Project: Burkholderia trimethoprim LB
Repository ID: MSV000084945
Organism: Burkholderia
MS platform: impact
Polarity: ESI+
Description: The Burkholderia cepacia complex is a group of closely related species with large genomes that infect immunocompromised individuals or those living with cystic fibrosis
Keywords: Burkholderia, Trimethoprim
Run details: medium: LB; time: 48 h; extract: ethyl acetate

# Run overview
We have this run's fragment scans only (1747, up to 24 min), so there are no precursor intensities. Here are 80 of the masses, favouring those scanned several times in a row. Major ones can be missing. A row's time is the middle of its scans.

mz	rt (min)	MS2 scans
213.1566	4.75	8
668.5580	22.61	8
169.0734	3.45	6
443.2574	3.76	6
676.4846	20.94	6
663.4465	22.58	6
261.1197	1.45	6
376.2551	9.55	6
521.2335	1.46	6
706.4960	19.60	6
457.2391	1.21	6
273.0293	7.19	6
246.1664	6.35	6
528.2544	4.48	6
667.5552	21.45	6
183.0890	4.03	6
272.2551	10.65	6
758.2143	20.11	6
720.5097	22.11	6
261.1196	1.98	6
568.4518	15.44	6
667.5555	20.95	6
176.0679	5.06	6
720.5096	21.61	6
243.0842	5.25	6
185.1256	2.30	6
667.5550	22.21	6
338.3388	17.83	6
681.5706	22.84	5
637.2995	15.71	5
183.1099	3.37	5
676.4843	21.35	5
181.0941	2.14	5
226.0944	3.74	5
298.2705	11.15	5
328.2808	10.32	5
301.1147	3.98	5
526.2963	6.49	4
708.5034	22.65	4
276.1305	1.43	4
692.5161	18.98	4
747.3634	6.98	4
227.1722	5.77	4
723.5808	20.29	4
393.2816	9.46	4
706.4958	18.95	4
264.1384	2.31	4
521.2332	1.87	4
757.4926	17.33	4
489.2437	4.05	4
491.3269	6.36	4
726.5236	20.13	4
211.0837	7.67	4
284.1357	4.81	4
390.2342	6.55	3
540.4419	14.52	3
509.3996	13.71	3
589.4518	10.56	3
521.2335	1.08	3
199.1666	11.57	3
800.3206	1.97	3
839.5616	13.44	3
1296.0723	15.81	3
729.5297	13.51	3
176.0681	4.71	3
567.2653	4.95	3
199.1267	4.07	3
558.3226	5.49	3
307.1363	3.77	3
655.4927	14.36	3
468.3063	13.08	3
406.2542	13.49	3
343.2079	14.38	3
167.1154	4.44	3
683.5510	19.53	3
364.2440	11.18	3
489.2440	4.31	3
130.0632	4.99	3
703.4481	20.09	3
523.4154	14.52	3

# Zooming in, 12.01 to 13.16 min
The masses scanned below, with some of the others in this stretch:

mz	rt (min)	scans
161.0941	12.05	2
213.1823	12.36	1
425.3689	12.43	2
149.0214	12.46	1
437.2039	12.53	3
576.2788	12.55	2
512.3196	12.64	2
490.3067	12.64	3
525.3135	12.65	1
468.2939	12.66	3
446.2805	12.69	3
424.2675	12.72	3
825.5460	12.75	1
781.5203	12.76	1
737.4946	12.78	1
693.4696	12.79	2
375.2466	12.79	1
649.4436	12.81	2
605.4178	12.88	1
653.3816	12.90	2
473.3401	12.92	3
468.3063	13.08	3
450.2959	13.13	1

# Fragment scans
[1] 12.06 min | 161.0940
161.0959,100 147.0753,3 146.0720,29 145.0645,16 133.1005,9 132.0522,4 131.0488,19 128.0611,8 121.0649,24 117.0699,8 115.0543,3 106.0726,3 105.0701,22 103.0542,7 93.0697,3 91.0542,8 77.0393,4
Ion formula C11H13O+; adduct and structure open. Confidence 1.00.
Peak formulas, by exact mass: m/z 77.0393 C6H5+ (loss of C5H8O); m/z 91.0542 C7H7+ (loss of C4H6O); m/z 93.0697 C7H9+ (loss of C4H4O); m/z 103.0542 C8H7+ (loss of C3H6O); m/z 105.0701 C8H9+ (loss of C3H4O); m/z 115.0543 C9H7+ (loss of C2H6O); m/z 117.0699 C9H9+ (loss of C2H4O); m/z 121.0649 C8H9O+ (loss of C3H4); m/z 131.0488 C9H7O+ (loss of C2H6); m/z 133.1005 C10H13+ (loss of CO); m/z 145.0645 C10H9O+ (loss of CH4); m/z 161.0959 precursor

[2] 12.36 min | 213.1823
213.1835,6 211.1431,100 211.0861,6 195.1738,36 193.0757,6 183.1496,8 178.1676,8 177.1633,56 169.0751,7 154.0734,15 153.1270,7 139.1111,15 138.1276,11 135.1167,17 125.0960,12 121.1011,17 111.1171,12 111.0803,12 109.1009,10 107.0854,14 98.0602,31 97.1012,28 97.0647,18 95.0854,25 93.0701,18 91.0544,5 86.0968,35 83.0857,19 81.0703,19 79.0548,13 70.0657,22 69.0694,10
Low-mass fragments fit 138.1276 C9H16N+.

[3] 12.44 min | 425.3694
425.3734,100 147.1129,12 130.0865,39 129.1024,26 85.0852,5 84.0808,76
Likely formula C25H48N2O3 ([M+H]+, ion C25H49N2O3+). Confidence 0.98. Likely class: Carboxylic acids and derivatives.
Peak formulas, by exact mass: m/z 84.0808 C5H10N+; m/z 129.1024 C6H13N2O+; m/z 130.0865 C6H12NO2+; m/z 147.1129 C6H15N2O2+; m/z 425.3734 precursor

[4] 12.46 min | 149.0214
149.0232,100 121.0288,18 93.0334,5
Tentative composition C8H5O3+. Confidence 0.81.
Peak formulas, by exact mass: m/z 93.0334 C6H5O+ (loss of C2O2); m/z 121.0288 C7H5O2+ (loss of CO); m/z 149.0232 precursor

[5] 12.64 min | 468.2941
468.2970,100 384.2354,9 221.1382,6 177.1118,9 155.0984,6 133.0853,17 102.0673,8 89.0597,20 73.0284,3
Ranked ion formulas (unconfirmed): C25H42NO7+, score 0.50. If C25H42NO7+: assigned product ions: 384.2354 C20H34NO6+, 73.0284 C3H5O2+.

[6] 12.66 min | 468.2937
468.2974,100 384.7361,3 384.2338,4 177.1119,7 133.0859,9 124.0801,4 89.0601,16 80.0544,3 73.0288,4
Low-mass fragments fit 89.0601 C4H9O2+, 73.0288 C3H5O2+. Often a marker: 89.0601 (polyethylene glycol unit); isomers are possible. Ranked ion formulas (unconfirmed): C23H43NNaO7+, score 0.13.

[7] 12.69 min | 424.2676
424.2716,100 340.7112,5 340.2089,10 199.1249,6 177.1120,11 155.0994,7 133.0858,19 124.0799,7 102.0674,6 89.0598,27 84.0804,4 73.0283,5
Low-mass fragments fit 89.0598 C4H9O2+, 84.0804 C5H10N+, 73.0283 C3H5O2+. Often a marker: 89.0598 (polyethylene glycol unit); isomers are possible.

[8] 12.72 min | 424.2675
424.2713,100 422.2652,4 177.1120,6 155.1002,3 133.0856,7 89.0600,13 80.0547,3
Low-mass fragments fit 89.0600 C4H9O2+. Often a marker: 89.0600 (polyethylene glycol unit); isomers are possible. Ranked ion formulas (unconfirmed): C23H38NO6+, score 0.17.

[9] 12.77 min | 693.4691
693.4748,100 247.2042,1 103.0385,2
Tentative composition C34H70NaO12+. Confidence 0.68. Likely class: Organooxygen compounds. Another ion of the same compound would help confirm this.
Peak formulas, by exact mass: m/z 103.0385 C4H7O3+; m/z 693.4748 precursor

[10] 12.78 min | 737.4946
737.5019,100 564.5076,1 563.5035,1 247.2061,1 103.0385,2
Tentative composition C36H74NaO13+. Another ion of the same compound would help confirm this. Confidence 0.71.
Peak formulas, by exact mass: m/z 103.0385 C4H7O3+; m/z 247.2061 C17H27O+; m/z 563.5035 C34H68NaO4+ (loss of C2H6O9); m/z 737.5019 precursor

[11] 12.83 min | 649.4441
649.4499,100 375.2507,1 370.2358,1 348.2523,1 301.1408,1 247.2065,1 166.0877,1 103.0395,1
Tentative composition C32H66NaO11+. Another ion of the same compound would help confirm this. Confidence 0.71.
Peak formulas, by exact mass: m/z 103.0395 C4H7O3+; m/z 247.2065 C17H27O+; m/z 649.4499 precursor

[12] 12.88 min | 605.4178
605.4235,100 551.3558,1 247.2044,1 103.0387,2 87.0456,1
Likely formula C30H62O10 ([M+Na]+, ion C30H62NaO10+). Another ion of the same compound would help confirm this. Confidence 0.75.
Peak formulas, by exact mass: m/z 103.0387 C4H7O3+; m/z 605.4235 precursor

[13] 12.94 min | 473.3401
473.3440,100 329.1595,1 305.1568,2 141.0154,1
Likely formula C24H50O7 ([M+Na]+, ion C24H50NaO7+). Confidence 0.82. Likely class: Organooxygen compounds. Another ion of the same compound would help confirm this.
Peak formulas, by exact mass: m/z 305.1568 C12H26NaO7+ (loss of C12H24); m/z 473.3440 precursor

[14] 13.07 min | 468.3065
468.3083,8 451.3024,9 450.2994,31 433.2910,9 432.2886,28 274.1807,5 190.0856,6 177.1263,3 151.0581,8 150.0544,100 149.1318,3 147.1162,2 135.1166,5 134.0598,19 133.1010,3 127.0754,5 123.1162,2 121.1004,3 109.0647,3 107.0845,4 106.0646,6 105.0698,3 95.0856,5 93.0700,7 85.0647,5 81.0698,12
Likely formula C29H41NO4 ([M+H]+, ion C29H42NO4+). Confidence 0.91. Likely class: Prenol lipids.
Peak formulas, by exact mass: m/z 81.0698 C6H9+; m/z 85.0647 C5H9O+; m/z 93.0700 C7H9+; m/z 95.0856 C7H11+; m/z 106.0646 C7H8N+; m/z 107.0845 C8H11+; m/z 127.0754 C7H11O2+; m/z 134.0598 C8H8NO+; m/z 135.1166 C10H15+; m/z 150.0544 C8H8NO2+; m/z 190.0856 C11H12NO2+; m/z 274.1807 C17H24NO2+ (loss of C12H18O2); m/z 432.2886 C29H38NO2+ (loss of 2 H2O); m/z 450.2994 C29H40NO3+ (loss of H2O); m/z 468.3083 precursor
Structure candidates for C29H41NO4 [M+H]+, most likely first: Xanthomonic acid, CC(=CCCC(C)=CCc1cc(C(=O)O)ccc1N)CCC=C(C)CCC=C(C)CCC(=O)O, p=0.48; none of these, p=0.52

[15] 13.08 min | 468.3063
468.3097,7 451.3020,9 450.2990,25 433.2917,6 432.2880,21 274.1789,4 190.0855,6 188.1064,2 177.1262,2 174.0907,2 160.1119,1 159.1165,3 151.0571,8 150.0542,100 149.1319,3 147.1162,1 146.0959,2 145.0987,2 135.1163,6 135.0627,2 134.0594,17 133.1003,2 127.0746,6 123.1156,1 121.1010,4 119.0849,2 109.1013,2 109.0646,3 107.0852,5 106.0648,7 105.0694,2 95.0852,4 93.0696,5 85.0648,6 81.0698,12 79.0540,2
Likely formula C29H41NO4 ([M+H]+, ion C29H42NO4+). Confidence 0.91. Likely class: Prenol lipids.
Peak formulas, by exact mass: m/z 81.0698 C6H9+; m/z 85.0648 C5H9O+; m/z 93.0696 C7H9+; m/z 106.0648 C7H8N+; m/z 107.0852 C8H11+; m/z 127.0746 C7H11O2+; m/z 134.0594 C8H8NO+; m/z 135.1163 C10H15+; m/z 150.0542 C8H8NO2+; m/z 190.0855 C11H12NO2+; m/z 432.2880 C29H38NO2+ (loss of 2 H2O); m/z 450.2990 C29H40NO3+ (loss of H2O); m/z 468.3097 precursor
Structure candidates for C29H41NO4 [M+H]+, most likely first: Xanthomonic acid, CC(=CCCC(C)=CCc1cc(C(=O)O)ccc1N)CCC=C(C)CCC=C(C)CCC(=O)O, p=0.48; none of these, p=0.52

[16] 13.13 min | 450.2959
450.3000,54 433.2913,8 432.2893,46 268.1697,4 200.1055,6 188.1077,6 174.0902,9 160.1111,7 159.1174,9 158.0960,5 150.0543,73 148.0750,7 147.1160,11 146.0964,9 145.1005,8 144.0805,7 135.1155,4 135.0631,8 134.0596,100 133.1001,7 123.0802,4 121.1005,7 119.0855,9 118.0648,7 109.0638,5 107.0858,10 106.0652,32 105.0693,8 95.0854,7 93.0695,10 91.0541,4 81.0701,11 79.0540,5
Comes out with scan 14, and the two masses fit one molecule, C29H41NO4, as [M+H]+ there and [M+H-H2O]+ here. That would make the ion C29H40NO3+.
Peak formulas, by exact mass: m/z 79.0540 C6H7+; m/z 81.0701 C6H9+; m/z 91.0541 C7H7+; m/z 93.0695 C7H9+; m/z 95.0854 C7H11+; m/z 105.0693 C8H9+; m/z 106.0652 C7H8N+; m/z 107.0858 C8H11+; m/z 109.0638 C7H9O+; m/z 118.0648 C8H8N+; m/z 119.0855 C9H11+; m/z 121.1005 C9H13+; m/z 133.1001 C10H13+; m/z 134.0596 C8H8NO+; m/z 144.0805 C10H10N+; m/z 145.1005 C11H13+; m/z 146.0964 C10H12N+; m/z 147.1160 C11H15+; m/z 148.0750 C9H10NO+; m/z 150.0543 C8H8NO2+; m/z 158.0960 C11H12N+; m/z 159.1174 C12H15+; m/z 160.1111 C11H14N+; m/z 174.0902 C11H12NO+; m/z 188.1077 C12H14NO+; m/z 200.1055 C13H14NO+; m/z 268.1697 C18H22NO+ (loss of C11H18O2); m/z 432.2893 C29H38NO2+ (loss of H2O); m/z 450.3000 precursor

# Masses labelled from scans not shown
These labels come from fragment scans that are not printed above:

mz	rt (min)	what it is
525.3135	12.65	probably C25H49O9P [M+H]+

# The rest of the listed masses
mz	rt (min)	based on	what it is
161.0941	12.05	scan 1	C11H13O+
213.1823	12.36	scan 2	no label
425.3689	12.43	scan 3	probably C25H48N2O3 [M+H]+
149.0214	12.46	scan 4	tentatively C8H5O3+
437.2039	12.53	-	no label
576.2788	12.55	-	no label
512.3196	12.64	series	probably a PEG-type polymer or detergent, in a series 44.026 Da apart in neutral mass
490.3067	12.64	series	probably a PEG-type polymer or detergent, in a series 44.026 Da apart in neutral mass
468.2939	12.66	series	probably a PEG-type polymer or detergent, in a series 44.026 Da apart in neutral mass
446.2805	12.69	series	probably a PEG-type polymer or detergent, in a series 44.026 Da apart in neutral mass
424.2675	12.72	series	probably a PEG-type polymer or detergent, in a series 44.026 Da apart in neutral mass
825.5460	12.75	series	probably a PEG-type polymer or detergent, in a series 44.026 Da apart in neutral mass
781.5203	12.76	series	probably a PEG-type polymer or detergent, in a series 44.026 Da apart in neutral mass
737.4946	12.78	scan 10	tentatively C36H74NaO13+, in a PEG-type series, so probably a contaminant
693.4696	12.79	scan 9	tentatively C34H70NaO12+, in a PEG-type series, so probably a contaminant
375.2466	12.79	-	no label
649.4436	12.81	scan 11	tentatively C32H66NaO11+, in a PEG-type series, so probably a contaminant
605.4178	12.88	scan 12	probably C30H62O10 [M+Na]+, in a PEG-type series, so probably a contaminant
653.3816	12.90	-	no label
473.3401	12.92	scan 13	probably C24H50O7 [M+Na]+
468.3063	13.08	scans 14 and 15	probably C29H41NO4 [M+H]+
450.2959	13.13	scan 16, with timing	probably [M+H-H2O]+ of the molecule that gives 468.3063 (C29H41NO4)

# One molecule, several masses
- At 13.08 min, 2 masses probably come from one molecule, C29H41NO4: 468.3063 [M+H]+ and 450.2959 [M+H-H2O]+.